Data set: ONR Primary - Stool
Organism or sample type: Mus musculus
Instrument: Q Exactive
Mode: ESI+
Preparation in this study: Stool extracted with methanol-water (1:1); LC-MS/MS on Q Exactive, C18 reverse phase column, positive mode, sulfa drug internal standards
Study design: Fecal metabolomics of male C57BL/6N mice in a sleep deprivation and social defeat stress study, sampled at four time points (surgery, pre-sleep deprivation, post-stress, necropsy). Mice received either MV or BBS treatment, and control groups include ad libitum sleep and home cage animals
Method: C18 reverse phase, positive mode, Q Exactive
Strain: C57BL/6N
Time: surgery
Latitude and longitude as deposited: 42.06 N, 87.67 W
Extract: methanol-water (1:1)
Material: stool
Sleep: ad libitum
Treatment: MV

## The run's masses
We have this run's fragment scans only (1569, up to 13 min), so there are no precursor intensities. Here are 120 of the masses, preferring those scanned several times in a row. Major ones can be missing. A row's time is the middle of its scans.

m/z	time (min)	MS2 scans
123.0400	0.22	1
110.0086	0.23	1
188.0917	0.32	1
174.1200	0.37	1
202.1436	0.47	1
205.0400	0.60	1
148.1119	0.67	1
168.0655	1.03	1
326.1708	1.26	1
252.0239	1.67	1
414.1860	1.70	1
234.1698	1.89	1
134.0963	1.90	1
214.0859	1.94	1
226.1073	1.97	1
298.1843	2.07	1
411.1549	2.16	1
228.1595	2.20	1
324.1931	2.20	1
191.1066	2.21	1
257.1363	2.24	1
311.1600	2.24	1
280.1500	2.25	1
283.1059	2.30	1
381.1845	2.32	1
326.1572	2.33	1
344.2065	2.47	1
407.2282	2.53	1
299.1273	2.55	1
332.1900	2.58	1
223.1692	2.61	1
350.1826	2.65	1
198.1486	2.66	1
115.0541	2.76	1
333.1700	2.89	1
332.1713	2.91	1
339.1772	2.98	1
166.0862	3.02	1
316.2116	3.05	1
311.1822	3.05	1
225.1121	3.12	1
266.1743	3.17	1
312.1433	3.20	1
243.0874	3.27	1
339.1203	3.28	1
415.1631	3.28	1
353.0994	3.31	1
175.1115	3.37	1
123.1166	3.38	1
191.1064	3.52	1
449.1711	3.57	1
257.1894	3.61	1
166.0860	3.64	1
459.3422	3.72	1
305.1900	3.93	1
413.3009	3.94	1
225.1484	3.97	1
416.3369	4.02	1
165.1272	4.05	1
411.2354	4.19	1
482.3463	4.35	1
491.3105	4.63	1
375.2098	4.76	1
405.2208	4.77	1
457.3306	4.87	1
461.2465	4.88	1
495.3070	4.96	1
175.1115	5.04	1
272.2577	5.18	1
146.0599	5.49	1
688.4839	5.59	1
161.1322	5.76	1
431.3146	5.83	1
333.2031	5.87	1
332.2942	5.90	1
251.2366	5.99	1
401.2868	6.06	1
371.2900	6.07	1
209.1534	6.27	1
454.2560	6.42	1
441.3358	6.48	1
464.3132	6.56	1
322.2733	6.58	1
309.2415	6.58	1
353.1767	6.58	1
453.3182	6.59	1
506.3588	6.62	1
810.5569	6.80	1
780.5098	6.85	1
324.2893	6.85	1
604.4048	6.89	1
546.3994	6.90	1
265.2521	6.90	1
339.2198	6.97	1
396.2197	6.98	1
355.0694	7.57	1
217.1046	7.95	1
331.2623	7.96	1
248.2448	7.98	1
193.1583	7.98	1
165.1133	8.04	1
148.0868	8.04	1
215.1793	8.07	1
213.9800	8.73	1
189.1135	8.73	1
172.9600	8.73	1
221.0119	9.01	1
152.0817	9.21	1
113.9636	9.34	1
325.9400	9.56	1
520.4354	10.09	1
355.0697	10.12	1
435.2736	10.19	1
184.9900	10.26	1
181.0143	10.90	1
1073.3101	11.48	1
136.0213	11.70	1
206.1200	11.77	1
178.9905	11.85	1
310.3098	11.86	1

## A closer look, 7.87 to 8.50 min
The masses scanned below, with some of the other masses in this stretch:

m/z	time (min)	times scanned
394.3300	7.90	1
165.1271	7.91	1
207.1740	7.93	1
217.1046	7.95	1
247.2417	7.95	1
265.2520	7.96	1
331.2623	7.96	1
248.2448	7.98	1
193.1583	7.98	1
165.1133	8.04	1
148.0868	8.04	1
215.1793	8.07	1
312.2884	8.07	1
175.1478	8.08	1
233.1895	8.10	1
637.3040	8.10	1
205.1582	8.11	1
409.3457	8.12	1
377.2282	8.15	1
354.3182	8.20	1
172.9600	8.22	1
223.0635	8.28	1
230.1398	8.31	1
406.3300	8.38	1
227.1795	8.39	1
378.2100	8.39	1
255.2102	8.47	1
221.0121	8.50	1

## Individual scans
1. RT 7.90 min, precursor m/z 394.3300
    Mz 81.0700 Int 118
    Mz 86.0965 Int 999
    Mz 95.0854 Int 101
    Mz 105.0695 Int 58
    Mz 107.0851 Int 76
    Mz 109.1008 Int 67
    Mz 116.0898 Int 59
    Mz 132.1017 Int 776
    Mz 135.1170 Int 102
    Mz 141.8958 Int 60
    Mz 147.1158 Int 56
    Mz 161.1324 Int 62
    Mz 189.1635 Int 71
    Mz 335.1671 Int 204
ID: Probably FA 18:2 amide of leucine, C24H43NO3, as [M+H]+.
Peak formulas, by exact mass:
- 81.0700 C6H9+
- 86.0965 C5H12N+
- 95.0854 C7H11+
- 105.0695 C8H9+
- 107.0851 C8H11+
- 109.1008 C8H13+
- 132.1017 C6H14NO2+
- 135.1170 C10H15+
- 147.1158 C11H15+
- 161.1324 C12H17+
- 189.1635 C14H21+

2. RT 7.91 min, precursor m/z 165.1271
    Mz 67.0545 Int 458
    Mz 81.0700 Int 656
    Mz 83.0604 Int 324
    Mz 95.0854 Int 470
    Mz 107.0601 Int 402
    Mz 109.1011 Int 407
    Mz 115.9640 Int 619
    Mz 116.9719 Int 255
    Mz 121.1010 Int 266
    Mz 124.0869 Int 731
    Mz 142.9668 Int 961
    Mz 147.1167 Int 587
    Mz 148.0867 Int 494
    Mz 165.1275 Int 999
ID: Ion formula C11H17O+; adduct and structure open. This scan alone may not settle the call.

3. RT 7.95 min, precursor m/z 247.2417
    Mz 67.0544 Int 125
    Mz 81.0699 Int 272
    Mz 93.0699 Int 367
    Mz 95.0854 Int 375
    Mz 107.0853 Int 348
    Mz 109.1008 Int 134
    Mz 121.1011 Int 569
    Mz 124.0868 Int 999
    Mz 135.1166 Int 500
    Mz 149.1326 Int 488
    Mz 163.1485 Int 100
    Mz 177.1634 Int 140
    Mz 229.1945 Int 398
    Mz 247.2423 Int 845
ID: Ion formula C18H31+; adduct and structure open.
Peak formulas, by exact mass:
- 67.0544 C5H7+
- 81.0699 C6H9+
- 93.0699 C7H9+
- 95.0854 C7H11+
- 107.0853 C8H11+
- 109.1008 C8H13+
- 121.1011 C9H13+
- 135.1166 C10H15+
- 149.1326 C11H17+ (loss of C7H14)
- 163.1485 C12H19+ (loss of C6H12)
- 177.1634 C13H21+ (loss of C5H10)
- 247.2423 precursor

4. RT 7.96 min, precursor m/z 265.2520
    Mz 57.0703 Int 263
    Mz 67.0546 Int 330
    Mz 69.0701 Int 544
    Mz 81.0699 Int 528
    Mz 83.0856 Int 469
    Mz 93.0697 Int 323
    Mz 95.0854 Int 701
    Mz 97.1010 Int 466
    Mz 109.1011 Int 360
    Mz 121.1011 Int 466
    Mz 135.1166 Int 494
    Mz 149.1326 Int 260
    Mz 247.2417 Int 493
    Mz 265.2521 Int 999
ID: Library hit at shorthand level: FA 18:1 | C18H34O2 | [M+H-H2O]+. Class: fatty acid.
Peak formulas, by exact mass:
- 57.0703 C4H9+
- 67.0546 C5H7+
- 69.0701 C5H9+
- 81.0699 C6H9+
- 83.0856 C6H11+
- 93.0697 C7H9+
- 95.0854 C7H11+
- 97.1010 C7H13+
- 109.1011 C8H13+
- 121.1011 C9H13+
- 135.1166 C10H15+
- 149.1326 C11H17+
- 247.2417 C18H31+ (loss of H2O)
- 265.2521 precursor

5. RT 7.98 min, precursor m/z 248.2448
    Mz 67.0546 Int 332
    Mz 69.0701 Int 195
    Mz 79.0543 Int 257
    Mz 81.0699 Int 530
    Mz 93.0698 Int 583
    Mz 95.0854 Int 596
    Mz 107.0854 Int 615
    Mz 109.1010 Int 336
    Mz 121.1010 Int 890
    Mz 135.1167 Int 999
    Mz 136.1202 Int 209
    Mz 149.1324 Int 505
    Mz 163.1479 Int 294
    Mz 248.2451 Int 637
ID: Ion formula C18H31+; adduct and structure open. What was isolated is the M+1 isotope of that ion.

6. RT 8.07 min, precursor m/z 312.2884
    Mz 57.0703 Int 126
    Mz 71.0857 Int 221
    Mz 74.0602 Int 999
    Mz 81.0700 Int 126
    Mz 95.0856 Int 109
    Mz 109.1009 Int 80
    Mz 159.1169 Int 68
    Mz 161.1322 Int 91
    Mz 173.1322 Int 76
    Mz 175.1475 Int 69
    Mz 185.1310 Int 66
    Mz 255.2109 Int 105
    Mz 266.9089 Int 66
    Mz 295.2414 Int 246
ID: Best ion formula, uncertain: C19H38NO2+.
Peak formulas, by exact mass:
- 57.0703 C4H9+
- 71.0857 C5H11+
- 74.0602 C3H8NO+
- 81.0700 C6H9+
- 95.0856 C7H11+
- 109.1009 C8H13+
- 159.1169 C12H15+
- 161.1322 C12H17+

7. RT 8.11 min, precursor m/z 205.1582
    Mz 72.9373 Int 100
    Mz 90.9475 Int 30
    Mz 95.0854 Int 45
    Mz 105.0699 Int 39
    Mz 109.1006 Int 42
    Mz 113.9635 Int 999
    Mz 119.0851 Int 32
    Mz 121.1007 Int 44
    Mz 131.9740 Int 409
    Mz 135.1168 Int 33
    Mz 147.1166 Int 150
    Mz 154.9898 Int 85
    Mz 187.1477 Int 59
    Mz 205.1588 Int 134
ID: Ion formula C14H21O+; adduct and structure open. Much of the strong signal is not assigned to this ion.

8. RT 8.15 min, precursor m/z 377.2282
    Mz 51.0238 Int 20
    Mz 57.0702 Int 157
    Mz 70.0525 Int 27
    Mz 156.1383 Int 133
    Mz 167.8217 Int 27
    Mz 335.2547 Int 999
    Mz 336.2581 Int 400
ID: Best ion formula, uncertain: C20H34NaO5+. Another ion of the same compound would help confirm this. Much of the strong signal is not assigned to this ion.

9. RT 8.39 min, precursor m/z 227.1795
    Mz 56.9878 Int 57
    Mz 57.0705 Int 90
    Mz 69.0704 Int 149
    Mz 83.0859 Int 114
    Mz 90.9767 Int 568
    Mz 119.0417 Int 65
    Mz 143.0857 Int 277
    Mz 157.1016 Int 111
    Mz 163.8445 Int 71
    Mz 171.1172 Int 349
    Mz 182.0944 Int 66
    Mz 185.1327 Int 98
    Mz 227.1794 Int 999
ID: Ion formula C17H23+; adduct and structure open.
Peak formulas, by exact mass:
- 57.0705 C4H9+
- 69.0704 C5H9+
- 83.0859 C6H11+
- 143.0857 C11H11+ (loss of C6H12)
- 157.1016 C12H13+ (loss of C5H10)
- 171.1172 C13H15+ (loss of C4H8)
- 185.1327 C14H17+ (loss of C3H6)
- 227.1794 precursor

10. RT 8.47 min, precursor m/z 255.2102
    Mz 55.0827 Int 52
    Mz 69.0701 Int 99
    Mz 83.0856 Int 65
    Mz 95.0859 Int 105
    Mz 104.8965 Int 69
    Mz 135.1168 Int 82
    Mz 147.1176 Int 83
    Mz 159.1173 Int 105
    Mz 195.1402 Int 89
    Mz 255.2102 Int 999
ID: Best ion formula, uncertain: C19H27+.
Peak formulas, by exact mass:
- 69.0701 C5H9+
- 83.0856 C6H11+
- 95.0859 C7H11+
- 135.1168 C10H15+
- 147.1176 C11H15+
- 159.1173 C12H15+ (loss of C7H12)
- 255.2102 precursor

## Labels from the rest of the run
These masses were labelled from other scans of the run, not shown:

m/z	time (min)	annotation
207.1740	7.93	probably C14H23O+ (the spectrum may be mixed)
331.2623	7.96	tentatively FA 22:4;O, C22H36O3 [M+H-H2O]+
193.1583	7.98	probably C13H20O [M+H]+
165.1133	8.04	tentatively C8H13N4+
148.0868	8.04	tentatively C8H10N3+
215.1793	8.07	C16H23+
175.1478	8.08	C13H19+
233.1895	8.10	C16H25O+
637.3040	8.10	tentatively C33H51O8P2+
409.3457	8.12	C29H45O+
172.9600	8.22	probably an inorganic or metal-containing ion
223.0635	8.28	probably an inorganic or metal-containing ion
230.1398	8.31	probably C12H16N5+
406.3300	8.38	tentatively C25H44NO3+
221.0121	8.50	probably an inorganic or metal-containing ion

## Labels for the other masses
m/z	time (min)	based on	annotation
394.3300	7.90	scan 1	likely FA 18:2 amide of leucine, C24H43NO3 [M+H]+
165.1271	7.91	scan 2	probably C11H17O+
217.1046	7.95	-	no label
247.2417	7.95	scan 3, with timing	probably [M+H-2H2O]+ of the molecule that gives 265.2520 (putatively FA 18:1)
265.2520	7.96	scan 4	putatively FA 18:1, C18H34O2 [M+H-H2O]+
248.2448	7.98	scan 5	perhaps an isotope peak of C18H31+
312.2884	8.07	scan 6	tentatively C19H38NO2+
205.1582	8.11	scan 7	probably C14H21O+ (the spectrum may be mixed)
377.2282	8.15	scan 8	tentatively C20H34NaO5+ (the spectrum may be mixed)
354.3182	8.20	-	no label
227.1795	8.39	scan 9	C17H23+
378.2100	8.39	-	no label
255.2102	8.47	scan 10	tentatively C19H27+

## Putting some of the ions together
- At 7.96 min, 2 masses probably come from one molecule, putatively FA 18:1 (C18H34O2): 265.2520 [M+H-H2O]+ and 247.2417 [M+H-2H2O]+.